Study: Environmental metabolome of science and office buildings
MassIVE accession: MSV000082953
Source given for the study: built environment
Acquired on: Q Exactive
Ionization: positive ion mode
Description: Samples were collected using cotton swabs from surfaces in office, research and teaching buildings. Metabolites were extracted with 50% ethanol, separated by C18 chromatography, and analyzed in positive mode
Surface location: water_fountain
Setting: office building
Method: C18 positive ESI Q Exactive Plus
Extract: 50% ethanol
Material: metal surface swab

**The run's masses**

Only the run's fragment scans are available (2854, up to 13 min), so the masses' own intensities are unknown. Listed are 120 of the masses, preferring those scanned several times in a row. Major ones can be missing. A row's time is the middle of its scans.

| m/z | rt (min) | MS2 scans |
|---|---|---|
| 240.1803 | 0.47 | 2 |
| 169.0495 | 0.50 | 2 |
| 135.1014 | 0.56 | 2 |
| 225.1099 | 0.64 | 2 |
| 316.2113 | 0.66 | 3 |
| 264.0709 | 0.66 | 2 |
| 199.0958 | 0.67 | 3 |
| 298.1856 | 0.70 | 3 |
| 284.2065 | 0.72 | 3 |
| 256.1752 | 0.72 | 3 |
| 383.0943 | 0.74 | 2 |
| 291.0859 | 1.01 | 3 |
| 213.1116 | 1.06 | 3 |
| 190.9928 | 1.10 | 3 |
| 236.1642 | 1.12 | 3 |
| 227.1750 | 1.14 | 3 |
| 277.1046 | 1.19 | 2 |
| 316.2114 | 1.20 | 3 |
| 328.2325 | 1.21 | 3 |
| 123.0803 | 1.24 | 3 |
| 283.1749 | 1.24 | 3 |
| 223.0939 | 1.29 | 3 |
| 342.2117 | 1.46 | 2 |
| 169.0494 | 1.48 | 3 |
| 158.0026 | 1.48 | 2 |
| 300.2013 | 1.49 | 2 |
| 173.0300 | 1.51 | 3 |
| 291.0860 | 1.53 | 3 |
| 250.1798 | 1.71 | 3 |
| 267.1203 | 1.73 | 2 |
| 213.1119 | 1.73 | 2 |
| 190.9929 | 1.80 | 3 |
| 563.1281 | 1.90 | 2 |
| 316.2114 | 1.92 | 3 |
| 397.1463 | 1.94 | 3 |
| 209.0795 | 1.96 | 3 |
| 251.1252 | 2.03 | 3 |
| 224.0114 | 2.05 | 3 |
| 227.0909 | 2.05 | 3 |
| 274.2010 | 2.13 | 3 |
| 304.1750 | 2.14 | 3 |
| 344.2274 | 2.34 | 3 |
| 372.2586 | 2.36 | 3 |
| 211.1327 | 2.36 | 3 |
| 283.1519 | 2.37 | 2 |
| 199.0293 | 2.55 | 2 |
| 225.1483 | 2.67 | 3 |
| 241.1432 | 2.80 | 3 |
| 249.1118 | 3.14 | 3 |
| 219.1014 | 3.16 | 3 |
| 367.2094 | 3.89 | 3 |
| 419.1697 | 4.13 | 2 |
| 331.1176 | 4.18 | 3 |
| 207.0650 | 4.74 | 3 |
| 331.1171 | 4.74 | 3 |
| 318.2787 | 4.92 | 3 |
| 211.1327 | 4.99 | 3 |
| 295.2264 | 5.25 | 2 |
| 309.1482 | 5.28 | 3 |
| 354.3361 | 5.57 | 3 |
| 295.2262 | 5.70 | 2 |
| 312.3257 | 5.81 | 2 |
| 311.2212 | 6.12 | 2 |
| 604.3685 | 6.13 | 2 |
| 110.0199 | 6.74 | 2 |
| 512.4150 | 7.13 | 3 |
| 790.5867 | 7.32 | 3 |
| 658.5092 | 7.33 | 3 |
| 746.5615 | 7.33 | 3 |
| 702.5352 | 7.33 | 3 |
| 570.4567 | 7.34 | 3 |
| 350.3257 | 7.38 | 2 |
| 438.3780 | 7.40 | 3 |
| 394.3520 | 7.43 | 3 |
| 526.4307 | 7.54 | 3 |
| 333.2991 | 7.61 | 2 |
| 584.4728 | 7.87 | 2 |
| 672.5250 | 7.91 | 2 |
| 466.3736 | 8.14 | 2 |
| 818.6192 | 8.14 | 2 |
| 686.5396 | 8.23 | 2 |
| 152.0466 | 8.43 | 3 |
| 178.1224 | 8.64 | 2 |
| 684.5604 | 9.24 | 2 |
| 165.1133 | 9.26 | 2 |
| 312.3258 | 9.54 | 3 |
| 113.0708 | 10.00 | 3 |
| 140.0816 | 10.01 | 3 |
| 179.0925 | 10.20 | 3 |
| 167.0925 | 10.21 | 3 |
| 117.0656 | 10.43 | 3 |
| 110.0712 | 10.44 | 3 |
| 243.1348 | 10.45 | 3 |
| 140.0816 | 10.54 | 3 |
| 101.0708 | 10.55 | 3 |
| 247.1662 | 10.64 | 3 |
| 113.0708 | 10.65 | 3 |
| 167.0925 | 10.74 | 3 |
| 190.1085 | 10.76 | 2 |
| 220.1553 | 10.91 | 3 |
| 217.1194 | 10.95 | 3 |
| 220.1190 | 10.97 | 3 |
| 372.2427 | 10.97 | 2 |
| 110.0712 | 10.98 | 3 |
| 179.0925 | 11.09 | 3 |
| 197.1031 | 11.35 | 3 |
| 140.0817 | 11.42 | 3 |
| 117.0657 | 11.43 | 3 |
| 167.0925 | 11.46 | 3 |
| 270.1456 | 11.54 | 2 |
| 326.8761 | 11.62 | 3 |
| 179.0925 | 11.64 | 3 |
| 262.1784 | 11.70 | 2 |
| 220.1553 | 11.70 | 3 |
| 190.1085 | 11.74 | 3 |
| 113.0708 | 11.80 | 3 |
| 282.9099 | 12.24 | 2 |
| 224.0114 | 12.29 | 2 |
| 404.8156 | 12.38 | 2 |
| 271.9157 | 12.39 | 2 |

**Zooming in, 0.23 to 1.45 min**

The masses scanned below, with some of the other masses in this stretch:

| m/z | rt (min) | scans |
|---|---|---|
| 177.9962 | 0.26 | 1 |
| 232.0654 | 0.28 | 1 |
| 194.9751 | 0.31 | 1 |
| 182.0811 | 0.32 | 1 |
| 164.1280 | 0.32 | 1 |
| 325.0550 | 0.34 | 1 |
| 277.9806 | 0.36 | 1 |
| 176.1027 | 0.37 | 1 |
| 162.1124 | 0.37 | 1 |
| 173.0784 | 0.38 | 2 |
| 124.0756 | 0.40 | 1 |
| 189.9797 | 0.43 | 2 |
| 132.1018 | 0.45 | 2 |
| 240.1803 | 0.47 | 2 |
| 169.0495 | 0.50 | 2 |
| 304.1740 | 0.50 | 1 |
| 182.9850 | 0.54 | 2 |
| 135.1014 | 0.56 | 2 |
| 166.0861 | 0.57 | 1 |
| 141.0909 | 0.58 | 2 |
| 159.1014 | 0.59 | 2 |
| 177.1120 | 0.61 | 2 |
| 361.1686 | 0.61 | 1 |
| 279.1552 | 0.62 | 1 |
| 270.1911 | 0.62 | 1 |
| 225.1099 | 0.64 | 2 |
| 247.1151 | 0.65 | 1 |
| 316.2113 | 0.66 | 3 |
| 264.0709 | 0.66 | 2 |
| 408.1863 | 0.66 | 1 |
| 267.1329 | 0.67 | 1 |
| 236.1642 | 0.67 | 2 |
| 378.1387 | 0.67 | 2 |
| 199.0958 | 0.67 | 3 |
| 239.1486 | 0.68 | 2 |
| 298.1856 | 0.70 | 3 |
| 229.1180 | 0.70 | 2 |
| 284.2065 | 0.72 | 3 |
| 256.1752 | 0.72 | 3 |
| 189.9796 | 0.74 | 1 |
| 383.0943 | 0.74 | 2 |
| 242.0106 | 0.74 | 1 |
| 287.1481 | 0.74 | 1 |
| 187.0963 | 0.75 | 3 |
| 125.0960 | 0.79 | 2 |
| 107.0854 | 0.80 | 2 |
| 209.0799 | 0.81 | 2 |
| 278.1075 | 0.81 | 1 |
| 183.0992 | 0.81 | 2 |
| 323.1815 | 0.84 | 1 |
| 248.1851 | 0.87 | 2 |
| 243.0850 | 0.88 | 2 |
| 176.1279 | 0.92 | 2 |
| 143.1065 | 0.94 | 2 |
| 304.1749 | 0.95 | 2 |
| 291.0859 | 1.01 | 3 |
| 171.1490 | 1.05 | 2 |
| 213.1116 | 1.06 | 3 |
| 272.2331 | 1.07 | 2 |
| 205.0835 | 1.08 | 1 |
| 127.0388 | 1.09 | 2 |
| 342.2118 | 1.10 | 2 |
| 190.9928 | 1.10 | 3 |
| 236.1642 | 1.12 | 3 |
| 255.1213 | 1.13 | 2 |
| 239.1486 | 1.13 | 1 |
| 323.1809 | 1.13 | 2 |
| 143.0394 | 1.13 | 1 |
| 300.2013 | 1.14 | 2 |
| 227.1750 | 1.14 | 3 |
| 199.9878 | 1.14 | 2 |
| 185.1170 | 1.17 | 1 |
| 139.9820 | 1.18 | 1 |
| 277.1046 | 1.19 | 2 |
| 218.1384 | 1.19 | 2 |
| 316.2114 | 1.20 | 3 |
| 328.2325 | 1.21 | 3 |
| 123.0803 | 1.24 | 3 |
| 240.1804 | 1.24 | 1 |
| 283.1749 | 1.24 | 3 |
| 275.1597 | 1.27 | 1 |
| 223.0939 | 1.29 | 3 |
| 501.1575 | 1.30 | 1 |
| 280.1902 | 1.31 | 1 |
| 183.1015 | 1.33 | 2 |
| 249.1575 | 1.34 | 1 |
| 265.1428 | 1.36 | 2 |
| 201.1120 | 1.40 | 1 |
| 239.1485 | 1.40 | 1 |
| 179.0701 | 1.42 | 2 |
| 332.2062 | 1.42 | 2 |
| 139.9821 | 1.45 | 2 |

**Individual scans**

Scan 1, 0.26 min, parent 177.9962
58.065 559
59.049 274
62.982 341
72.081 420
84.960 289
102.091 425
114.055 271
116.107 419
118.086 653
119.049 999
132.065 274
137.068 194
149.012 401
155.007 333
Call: No confident match or formula.

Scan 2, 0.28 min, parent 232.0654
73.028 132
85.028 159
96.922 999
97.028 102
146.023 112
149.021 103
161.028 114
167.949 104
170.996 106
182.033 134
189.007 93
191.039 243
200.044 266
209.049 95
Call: Fragments with one fitting formula: 97.028 C5H5O2+, 85.028 C4H5O2+, 73.028 C3H5O2+.

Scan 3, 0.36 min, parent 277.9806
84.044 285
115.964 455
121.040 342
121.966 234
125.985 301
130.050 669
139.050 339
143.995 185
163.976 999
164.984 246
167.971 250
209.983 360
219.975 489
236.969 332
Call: No confident match or formula.

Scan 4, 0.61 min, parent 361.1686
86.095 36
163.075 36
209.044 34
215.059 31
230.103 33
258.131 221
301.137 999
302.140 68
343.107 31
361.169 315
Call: Tentative formulas, best first: C18H25N4O2S+, score 0.28.

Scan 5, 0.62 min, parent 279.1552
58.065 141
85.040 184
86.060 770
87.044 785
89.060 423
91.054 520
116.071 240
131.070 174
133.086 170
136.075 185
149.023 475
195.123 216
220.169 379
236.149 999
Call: Losses from the precursor: HNCO to 236.149. Fragments with one fitting formula: 133.086 C6H13O3+, 131.070 C6H11O3+, 116.071 C5H10NO2+, 89.060 C4H9O2+, 87.044 C4H7O2+, 86.060 C4H8NO+, 85.040 C3H5N2O+, 58.065 C3H8N+. Commonly read as 133.086 (polyethylene glycol unit), 89.060 (polyethylene glycol unit), though other structures fit. Tentative formulas, best first: C11H23N2O6+, score 0.12.

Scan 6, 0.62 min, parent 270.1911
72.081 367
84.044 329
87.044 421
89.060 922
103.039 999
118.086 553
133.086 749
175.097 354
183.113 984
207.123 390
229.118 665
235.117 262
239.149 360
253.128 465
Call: Best ion formula, uncertain: C11H28NO6+. Another ion of the same compound would help confirm this.
Peak formulas, by exact mass: 239.149 C10H23O6+ loss of CH5N; 207.123 C9H19O5+; 175.097 C8H15O4+; 133.086 C6H13O3+; 103.039 C4H7O3+; 89.060 C4H9O2+; 87.044 C4H7O2+

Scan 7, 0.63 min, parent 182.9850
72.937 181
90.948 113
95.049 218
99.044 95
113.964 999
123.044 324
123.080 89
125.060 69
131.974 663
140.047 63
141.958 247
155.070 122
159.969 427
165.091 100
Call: Probably not a sample metabolite as such: iron adduct ion, FeC5H7N2O2+.

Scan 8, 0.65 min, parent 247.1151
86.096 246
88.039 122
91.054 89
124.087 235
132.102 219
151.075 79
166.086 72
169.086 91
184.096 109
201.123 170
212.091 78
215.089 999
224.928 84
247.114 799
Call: Losses from the precursor: CH4O to 215.089. Fragments with one fitting formula: 166.086 C9H12NO2+, 124.087 C6H10N3+, 91.054 C7H7+, 88.039 C3H6NO2+, 86.096 C5H12N+. Commonly read as 86.096 (leucine or isoleucine immonium), though other structures fit.

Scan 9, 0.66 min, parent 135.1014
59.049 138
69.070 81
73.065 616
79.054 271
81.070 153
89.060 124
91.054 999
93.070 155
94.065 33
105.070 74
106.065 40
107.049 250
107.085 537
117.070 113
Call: Likely formula C6H14O3 ([M+H]+, ion C6H15O3+).

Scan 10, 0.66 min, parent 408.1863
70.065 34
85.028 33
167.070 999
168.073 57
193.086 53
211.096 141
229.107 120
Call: Tentatively COc1cc(CC(O)CO)cc(OC)c1OC1OC(CO)C(O)C(O)C1O or a related isomer (C17H26O10, [M+NH4]+).
Peak formulas, by exact mass: 229.107 C11H17O5+ loss of C6H13NO5; 211.096 C11H15O4+ loss of C6H15NO6; 193.086 C11H13O3+; 167.070 C9H11O3+

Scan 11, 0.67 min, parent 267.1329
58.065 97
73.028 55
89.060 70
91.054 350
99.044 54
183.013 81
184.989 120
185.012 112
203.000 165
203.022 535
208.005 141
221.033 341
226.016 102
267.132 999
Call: Fragments with one fitting formula: 99.044 C5H7O2+, 91.054 C7H7+, 89.060 C4H9O2+, 73.028 C3H5O2+, 58.065 C3H8N+. Commonly read as 91.054 (benzyl or tropylium), though other structures fit.

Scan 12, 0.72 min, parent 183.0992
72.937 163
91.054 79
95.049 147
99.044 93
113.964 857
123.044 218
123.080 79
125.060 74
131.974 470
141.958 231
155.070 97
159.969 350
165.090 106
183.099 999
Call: Best ion formula, uncertain: C6H11N6O+. This scan alone may not settle the call. Some main peaks are unassigned, so the spectrum may be mixed.

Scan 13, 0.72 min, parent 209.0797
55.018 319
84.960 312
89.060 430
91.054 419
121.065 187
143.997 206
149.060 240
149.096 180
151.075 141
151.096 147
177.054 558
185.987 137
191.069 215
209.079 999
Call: Losses from the precursor: H2O to 191.069, CH4O to 177.054, C2H4O2 to 149.060. Fragments with one fitting formula: 151.075 C9H11O2+, 149.096 C10H13O+, 121.065 C8H9O+, 91.054 C7H7+, 89.060 C4H9O2+, 55.018 C3H3O+. Commonly read as 91.054 (benzyl or tropylium), 89.060 (polyethylene glycol unit), though other structures fit.

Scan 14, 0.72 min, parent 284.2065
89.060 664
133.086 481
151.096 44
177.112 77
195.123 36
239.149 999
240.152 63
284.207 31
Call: Tentatively 3,6,9,12,15-Pentaoxaheptadecan-1-ol, CCOCCOCCOCCOCCOCCO (C12H26O6, [M+NH4]+). Class: Organooxygen compounds.
Structure candidates for C12H26O6 [M+NH4]+, most likely first: 3,6,9,12,15-Pentaoxaheptadecan-1-ol, CCOCCOCCOCCOCCOCCO: 0.55; something else: 0.45
Peak formulas, by exact mass: 284.207 precursor; 239.149 C10H23O6+ loss of C2H7N; 151.096 C6H15O4+ loss of C6H15NO2; 133.086 C6H13O3+; 89.060 C4H9O2+

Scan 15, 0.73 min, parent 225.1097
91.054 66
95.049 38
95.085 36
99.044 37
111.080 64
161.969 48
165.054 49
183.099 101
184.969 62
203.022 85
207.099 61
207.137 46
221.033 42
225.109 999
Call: Best ion formula, uncertain: C10H18NaO4+. This scan alone may not settle the call.
Peak formulas, by exact mass: 225.109 precursor; 207.099 C10H16NaO3+ loss of H2O; 183.099 C8H16NaO3+ loss of C2H2O; 111.080 C7H11O+ loss of C3H7NaO3; 99.044 C5H7O2+ loss of C5H11NaO2; 95.085 C7H11+ loss of C3H7NaO4; 95.049 C6H7O+; 91.054 C7H7+

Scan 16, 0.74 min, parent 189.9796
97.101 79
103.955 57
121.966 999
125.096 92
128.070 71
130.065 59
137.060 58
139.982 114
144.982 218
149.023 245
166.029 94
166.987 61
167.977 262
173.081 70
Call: Likely inorganic or metal-containing ion. This scan alone may not settle the call.

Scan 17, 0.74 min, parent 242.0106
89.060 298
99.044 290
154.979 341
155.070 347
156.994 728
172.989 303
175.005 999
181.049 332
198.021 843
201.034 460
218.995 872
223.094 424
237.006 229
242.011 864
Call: Probably not a sample metabolite as such: iron adduct ion, FeC8H12NO4+.

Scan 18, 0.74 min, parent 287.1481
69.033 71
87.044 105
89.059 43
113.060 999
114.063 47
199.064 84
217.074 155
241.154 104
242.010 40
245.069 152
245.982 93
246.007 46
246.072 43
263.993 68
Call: Tentatively C=C(C)C(=O)OCCOCCOCCOC(=O)C(=C)C (C14H22O6, [M+H]+).
Structure candidates for C14H22O6 [M+H]+, most likely first: C=C(C)C(=O)OCCOCCOCCOC(=O)C(=C)C: 0.51; CC=CC(=O)OCCOCCOCCOC(=O)C=CC: 0.03; something else: 0.46
Peak formulas, by exact mass: 113.060 C6H9O2+ loss of C8H14O4; 89.059 C4H9O2+ loss of C10H14O4; 87.044 C4H7O2+; 69.033 C4H5O+

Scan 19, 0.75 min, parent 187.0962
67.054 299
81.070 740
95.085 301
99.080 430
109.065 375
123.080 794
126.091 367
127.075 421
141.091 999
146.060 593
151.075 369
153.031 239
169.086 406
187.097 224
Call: Likely formula C9H14O4 ([M+H]+, ion C9H15O4+).
Peak formulas, by exact mass: 187.097 precursor; 169.086 C9H13O3+ loss of H2O; 151.075 C9H11O2+ loss of 2 H2O; 141.091 C8H13O2+ loss of CH2O2; 127.075 C7H11O2+ loss of C2H4O2; 123.080 C8H11O+ loss of CH2O2 + H2O; 109.065 C7H9O+ loss of C2H6O3; 99.080 C6H11O+ loss of C3H4O3; 95.085 C7H11+ loss of C2H4O4; 81.070 C6H9+ loss of C3H6O4; 67.054 C5H7+ loss of C4H8O4

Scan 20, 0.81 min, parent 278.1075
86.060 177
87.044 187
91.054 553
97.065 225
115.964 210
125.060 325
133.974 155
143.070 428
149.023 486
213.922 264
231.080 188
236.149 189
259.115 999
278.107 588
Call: Fragments with one fitting formula: 143.070 C7H11O3+, 97.065 C6H9O+.

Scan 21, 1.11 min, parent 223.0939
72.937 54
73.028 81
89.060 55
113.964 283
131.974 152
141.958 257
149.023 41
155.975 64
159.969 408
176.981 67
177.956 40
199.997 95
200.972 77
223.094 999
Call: Best ion formula, uncertain: C10H16NaO4+. Another ion of the same compound would help confirm this. Some main peaks are unassigned, so the spectrum may be mixed.

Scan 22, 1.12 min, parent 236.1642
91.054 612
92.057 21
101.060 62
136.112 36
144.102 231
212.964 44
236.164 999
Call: Likely formula C14H22NO2 ([M]+, ion C14H22NO2+).
Structure candidates for C14H22NO2 [M]+, most likely first: C[N+](C)(CCCCC(=O)O)Cc1ccccc1 (in silico): 0.17; something else: 0.83
Peak formulas, by exact mass: 236.164 precursor; 144.102 C7H14NO2+ loss of C7H8; 136.112 C9H14N+ loss of C5H8O2; 101.060 C5H9O2+ loss of C9H13N; 91.054 C7H7+ loss of C7H15NO2

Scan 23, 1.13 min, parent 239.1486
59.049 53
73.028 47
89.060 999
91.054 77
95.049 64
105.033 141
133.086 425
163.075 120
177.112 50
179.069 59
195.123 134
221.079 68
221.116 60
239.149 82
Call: [M+H]+ of C10H22O6; probably pentaethylene glycol, OCCOCCOCCOCCOCCO or a near isomer. Class: Organooxygen compounds.
Structure candidates for C10H22O6 [M+H]+, most likely first: pentaethylene glycol, OCCOCCOCCOCCOCCO: 0.39; something else: 0.61
Peak formulas, by exact mass: 239.149 precursor; 195.123 C8H19O5+ loss of C2H4O; 177.112 C8H17O4+ loss of C2H6O2; 133.086 C6H13O3+ loss of C4H10O3; 105.033 C7H5O+; 95.049 C6H7O+; 91.054 C7H7+; 89.060 C4H9O2+ loss of C6H14O4; 73.028 C3H5O2+; 59.049 C3H7O+ loss of C7H16O5

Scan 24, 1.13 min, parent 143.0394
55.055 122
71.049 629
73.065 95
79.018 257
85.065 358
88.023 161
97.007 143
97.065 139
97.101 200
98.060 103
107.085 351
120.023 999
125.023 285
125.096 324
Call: Fragments with one fitting formula: 98.060 C5H8NO+, 97.065 C6H9O+, 71.049 C4H7O+.

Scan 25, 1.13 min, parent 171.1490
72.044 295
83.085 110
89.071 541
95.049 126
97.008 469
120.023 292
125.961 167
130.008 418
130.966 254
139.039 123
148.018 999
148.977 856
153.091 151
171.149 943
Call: Best ion formula, uncertain: C9H19N2O+. This scan alone may not settle the call. Some main peaks are unassigned, so the spectrum may be mixed.

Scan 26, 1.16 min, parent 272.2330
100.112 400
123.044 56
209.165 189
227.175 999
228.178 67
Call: Losses from the precursor: C2H7N to 227.175. Fragments with one fitting formula: 100.112 C6H14N+. Tentative formulas, best first: C14H30N3O2+, score 0.48.

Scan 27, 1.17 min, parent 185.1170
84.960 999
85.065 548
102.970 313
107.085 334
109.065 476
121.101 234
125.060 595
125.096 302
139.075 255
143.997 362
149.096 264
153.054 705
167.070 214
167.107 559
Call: Likely formula C10H16O3 ([M+H]+, ion C10H17O3+).
Peak formulas, by exact mass: 167.107 C10H15O2+ loss of H2O; 149.096 C10H13O+ loss of 2 H2O; 139.075 C8H11O2+ loss of C2H6O; 125.096 C8H13O+ loss of C2H4O2; 125.060 C7H9O2+ loss of C3H8O; 121.101 C9H13+ loss of CH2O2 + H2O; 109.065 C7H9O+ loss of C3H8O2; 107.085 C8H11+ loss of C2H6O3; 85.065 C5H9O+ loss of C5H8O2

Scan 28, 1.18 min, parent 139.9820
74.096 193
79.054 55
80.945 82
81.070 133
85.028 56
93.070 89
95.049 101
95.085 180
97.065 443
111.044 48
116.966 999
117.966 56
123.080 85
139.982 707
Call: No confident match or formula.

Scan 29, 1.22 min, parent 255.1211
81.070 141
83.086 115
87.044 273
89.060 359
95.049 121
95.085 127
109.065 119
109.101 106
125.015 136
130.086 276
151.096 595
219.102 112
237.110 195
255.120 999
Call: Best ion formula, uncertain: C11H20NaO5+. This spectrum alone may not be enough to confirm it.
Peak formulas, by exact mass: 255.120 precursor; 237.110 C11H18NaO4+ loss of H2O; 151.096 C6H15O4+ loss of C5H5NaO; 109.101 C8H13+ loss of C3H7NaO5; 109.065 C7H9O+; 95.085 C7H11+ loss of C4H9NaO5; 95.049 C6H7O+; 89.060 C4H9O2+ loss of C7H11NaO3; 87.044 C4H7O2+ loss of C7H13NaO3; 83.086 C6H11+ loss of C5H9NaO5; 81.070 C6H9+ loss of C5H11NaO5

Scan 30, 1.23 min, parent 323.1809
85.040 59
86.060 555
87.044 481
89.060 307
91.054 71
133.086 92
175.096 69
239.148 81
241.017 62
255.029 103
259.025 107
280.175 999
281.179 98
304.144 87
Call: Losses from the precursor: HNCO to 280.175. Fragments with one fitting formula: 133.086 C6H13O3+, 91.054 C7H7+, 89.060 C4H9O2+, 87.044 C4H7O2+, 86.060 C4H8NO+, 85.040 C3H5N2O+. Commonly read as 89.060 (polyethylene glycol unit), though other structures fit. Tentative formulas, best first: C13H27N2O7+, score 0.39.

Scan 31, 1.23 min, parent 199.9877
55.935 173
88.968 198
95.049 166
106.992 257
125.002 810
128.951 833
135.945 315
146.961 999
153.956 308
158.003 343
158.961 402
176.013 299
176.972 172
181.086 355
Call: Probably not a sample metabolite as such: iron adduct ion, FeC5H8N2O3+.

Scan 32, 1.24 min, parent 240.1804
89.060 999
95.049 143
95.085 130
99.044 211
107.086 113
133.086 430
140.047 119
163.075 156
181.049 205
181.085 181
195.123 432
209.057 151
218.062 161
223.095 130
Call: Likely formula C10H22O5 ([M+NH4]+, ion C10H26NO5+). This scan alone may not settle the call.
Peak formulas, by exact mass: 195.123 C8H19O5+ loss of C2H7N; 107.086 C8H11+; 99.044 C5H7O2+; 95.085 C7H11+; 95.049 C6H7O+; 89.060 C4H9O2+

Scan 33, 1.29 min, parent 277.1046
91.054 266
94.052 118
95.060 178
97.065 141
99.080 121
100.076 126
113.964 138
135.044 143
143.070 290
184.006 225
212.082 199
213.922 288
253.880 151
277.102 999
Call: Appears at about the same time as scan 23, and the two masses fit one molecule, C10H22O6, as [M+H]+ there and [M+K]+ here. Without that clue: Fragments with one fitting formula: 143.070 C7H11O3+, 100.076 C5H10NO+, 99.080 C6H11O+, 97.065 C6H9O+, 95.060 C5H7N2+, 91.054 C7H7+. Commonly read as 91.054 (benzyl or tropylium), though other structures fit.

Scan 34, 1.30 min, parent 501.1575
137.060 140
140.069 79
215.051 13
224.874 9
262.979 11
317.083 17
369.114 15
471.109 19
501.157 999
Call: Tentatively Kelampayoside A, COc1cc(OC2OC(COC3OCC(O)(CO)C3O)C(O)C(O)C2O)cc(OC)c1OC or a related isomer (C20H30O13, [M+Na]+).
Structure candidates for C20H30O13 [M+Na]+, most likely first: Kelampayoside A, COc1cc(OC2OC(COC3OCC(O)(CO)C3O)C(O)C(O)C2O)cc(OC)c1OC: 0.14; COc1cc(OC2OC(COC3OCC(O)C(O)C3O)C(O)C(O)C2O)cc(OC)c1OC: 0.04; something else: 0.82
Peak formulas, by exact mass: 501.157 precursor; 471.109 C18H24NaO13+ loss of C2H6; 369.114 C15H22NaO9+ loss of C5H8O4; 317.083 C11H18NaO9+ loss of C9H12O4; 137.060 C8H9O2+

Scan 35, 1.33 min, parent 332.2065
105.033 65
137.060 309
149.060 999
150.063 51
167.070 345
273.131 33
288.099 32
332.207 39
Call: Likely formula C16H26O6 ([M+NH4]+, ion C16H30NO6+). This scan alone may not settle the call.
Peak formulas, by exact mass: 332.207 precursor; 167.070 C9H11O3+; 149.060 C9H9O2+; 137.060 C8H9O2+; 105.033 C7H5O+

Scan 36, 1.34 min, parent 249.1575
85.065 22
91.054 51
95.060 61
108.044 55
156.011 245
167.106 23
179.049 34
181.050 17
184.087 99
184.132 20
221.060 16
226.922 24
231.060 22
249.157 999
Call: Best ion formula, uncertain: C12H22N2NaO2+. Another ion of the same compound would help confirm this.

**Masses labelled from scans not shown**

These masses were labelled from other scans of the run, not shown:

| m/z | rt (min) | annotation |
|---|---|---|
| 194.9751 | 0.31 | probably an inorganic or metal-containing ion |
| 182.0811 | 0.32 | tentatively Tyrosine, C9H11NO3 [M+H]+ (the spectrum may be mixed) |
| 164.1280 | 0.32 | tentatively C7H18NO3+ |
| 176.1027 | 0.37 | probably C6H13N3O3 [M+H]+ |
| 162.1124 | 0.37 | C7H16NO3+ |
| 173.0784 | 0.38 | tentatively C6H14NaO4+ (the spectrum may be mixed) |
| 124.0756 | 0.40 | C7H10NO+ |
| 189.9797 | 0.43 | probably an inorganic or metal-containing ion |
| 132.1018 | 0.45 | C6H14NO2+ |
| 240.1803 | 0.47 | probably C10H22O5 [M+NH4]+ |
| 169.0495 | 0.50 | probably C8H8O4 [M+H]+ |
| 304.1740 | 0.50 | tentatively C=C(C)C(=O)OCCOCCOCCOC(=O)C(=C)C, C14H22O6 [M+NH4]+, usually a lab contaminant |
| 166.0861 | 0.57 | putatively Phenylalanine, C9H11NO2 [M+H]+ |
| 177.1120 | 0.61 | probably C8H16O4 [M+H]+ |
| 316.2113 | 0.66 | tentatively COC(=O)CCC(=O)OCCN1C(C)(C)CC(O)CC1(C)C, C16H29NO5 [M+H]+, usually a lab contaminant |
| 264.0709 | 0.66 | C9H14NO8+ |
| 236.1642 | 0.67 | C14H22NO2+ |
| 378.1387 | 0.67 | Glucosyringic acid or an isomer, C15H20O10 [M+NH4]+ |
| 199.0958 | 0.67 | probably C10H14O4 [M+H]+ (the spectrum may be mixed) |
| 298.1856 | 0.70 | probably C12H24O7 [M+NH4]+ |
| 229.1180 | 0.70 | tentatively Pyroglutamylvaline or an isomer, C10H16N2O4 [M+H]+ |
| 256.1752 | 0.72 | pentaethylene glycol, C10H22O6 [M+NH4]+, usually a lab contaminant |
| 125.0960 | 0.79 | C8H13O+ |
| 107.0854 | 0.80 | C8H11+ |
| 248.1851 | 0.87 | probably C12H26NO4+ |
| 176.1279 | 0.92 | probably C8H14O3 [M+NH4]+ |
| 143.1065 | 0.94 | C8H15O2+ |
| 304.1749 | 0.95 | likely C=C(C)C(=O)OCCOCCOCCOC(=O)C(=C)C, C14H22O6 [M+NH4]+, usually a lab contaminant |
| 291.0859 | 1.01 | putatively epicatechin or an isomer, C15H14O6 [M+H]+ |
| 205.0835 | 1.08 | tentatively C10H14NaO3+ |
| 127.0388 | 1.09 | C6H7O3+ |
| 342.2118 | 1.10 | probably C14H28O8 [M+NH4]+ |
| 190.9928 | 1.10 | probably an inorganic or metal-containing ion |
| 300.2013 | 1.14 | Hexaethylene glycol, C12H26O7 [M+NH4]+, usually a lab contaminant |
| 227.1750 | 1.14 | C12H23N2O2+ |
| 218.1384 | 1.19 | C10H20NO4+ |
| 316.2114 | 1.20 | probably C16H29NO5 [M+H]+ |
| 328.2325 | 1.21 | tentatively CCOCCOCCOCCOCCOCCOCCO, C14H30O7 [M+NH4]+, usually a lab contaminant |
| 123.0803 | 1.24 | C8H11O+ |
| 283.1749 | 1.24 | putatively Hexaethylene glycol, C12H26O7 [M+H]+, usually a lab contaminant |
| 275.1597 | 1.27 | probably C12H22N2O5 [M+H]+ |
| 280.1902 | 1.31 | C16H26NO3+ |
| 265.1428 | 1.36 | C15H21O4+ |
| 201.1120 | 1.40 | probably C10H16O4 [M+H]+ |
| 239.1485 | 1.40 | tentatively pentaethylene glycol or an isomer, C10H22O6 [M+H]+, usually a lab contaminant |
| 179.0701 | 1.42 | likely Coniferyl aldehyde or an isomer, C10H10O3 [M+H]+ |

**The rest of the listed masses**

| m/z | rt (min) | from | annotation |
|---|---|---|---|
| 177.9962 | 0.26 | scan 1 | unknown |
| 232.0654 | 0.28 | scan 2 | unknown |
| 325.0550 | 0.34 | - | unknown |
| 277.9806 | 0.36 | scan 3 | unknown |
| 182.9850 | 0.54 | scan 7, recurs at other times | probably an iron adduct ion (perhaps background, or a peak's tail) |
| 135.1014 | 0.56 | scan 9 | probably C6H14O3 [M+H]+ |
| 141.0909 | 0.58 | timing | probably [M+H-2H2O]+ of the molecule that gives 177.1120 (C8H16O4) |
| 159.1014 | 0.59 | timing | probably [M+H-H2O]+ of the molecule that gives 177.1120 (C8H16O4) |
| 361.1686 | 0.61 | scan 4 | unknown |
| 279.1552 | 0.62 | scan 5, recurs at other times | unknown (perhaps background, or a peak's tail) |
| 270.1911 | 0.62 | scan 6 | tentatively C11H28NO6+ |
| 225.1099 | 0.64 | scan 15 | tentatively C10H18NaO4+ |
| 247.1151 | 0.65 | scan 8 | unknown |
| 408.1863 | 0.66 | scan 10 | tentatively COc1cc(CC(O)CO)cc(OC)c1OC1OC(CO)C(O)C(O)C1O or an isomer, C17H26O10 [M+NH4]+ |
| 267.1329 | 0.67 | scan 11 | unknown |
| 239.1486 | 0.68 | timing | probably [M+H]+ of the molecule that gives 256.1752 (pentaethylene glycol), usually a lab contaminant |
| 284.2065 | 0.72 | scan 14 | tentatively 3,6,9,12,15-Pentaoxaheptadecan-1-ol, C12H26O6 [M+NH4]+, usually a lab contaminant |
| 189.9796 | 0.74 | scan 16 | probably an inorganic or metal-containing ion |
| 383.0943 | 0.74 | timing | probably [M+Na]+ of the molecule that gives 378.1387 (Glucosyringic acid or an isomer) |
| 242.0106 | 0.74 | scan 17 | probably an iron adduct ion |
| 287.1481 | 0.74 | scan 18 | tentatively C=C(C)C(=O)OCCOCCOCCOC(=O)C(=C)C, C14H22O6 [M+H]+, usually a lab contaminant |
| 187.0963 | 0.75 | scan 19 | probably C9H14O4 [M+H]+ |
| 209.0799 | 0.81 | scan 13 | unknown |
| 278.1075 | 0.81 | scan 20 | unknown |
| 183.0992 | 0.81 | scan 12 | tentatively C6H11N6O+ (the spectrum may be mixed) |
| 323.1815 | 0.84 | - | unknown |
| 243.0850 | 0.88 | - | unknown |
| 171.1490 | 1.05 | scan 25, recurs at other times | tentatively C9H19N2O+ (the spectrum may be mixed) (perhaps background, or a peak's tail) |
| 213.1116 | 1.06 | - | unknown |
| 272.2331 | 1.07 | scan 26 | unknown |
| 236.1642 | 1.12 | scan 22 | probably C14H22NO2 [M]+ |
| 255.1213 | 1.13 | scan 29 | tentatively C11H20NaO5+ |
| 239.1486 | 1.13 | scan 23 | likely pentaethylene glycol or an isomer, C10H22O6 [M+H]+, usually a lab contaminant |
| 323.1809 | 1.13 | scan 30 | unknown |
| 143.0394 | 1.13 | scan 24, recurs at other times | unknown (perhaps background, or a peak's tail) |
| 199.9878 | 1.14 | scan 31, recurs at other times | probably an iron adduct ion (perhaps background, or a peak's tail) |
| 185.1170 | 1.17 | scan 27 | probably C10H16O3 [M+H]+ |
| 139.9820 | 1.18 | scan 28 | unknown |
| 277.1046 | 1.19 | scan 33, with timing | probably [M+K]+ of the molecule that gives 239.1486 (likely pentaethylene glycol or an isomer), usually a lab contaminant |
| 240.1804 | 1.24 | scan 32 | probably C10H22O5 [M+NH4]+ |
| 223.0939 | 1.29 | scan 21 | tentatively C10H16NaO4+ (the spectrum may be mixed) |
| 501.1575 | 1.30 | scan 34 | tentatively Kelampayoside A or an isomer, C20H30O13 [M+Na]+ |
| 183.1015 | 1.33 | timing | probably [M+H-H2O]+ of the molecule that gives 201.1120 (C10H16O4) |
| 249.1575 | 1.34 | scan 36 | tentatively C12H22N2NaO2+ |
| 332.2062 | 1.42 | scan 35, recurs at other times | probably C16H26O6 [M+NH4]+ (perhaps background, or a peak's tail) |
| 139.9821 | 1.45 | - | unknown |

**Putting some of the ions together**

- At 0.61 min, 3 masses probably come from one molecule, C8H16O4: 177.1120 [M+H]+, 159.1014 [M+H-H2O]+ and 141.0909 [M+H-2H2O]+.
- At 0.67 min, 2 masses probably come from one molecule, Glucosyringic acid or an isomer (C15H20O10): 378.1387 [M+NH4]+ and 383.0943 [M+Na]+.
- At 0.72 min, 2 masses probably come from one molecule, pentaethylene glycol (C10H22O6), usually a lab contaminant: 256.1752 [M+NH4]+ and 239.1486 [M+H]+.
- At 1.13 min, 2 masses probably come from one molecule, likely pentaethylene glycol or an isomer (C10H22O6), usually a lab contaminant: 239.1486 [M+H]+ and 277.1046 [M+K]+.
- At 1.40 min, 2 masses probably come from one molecule, C10H16O4: 201.1120 [M+H]+ and 183.1015 [M+H-H2O]+.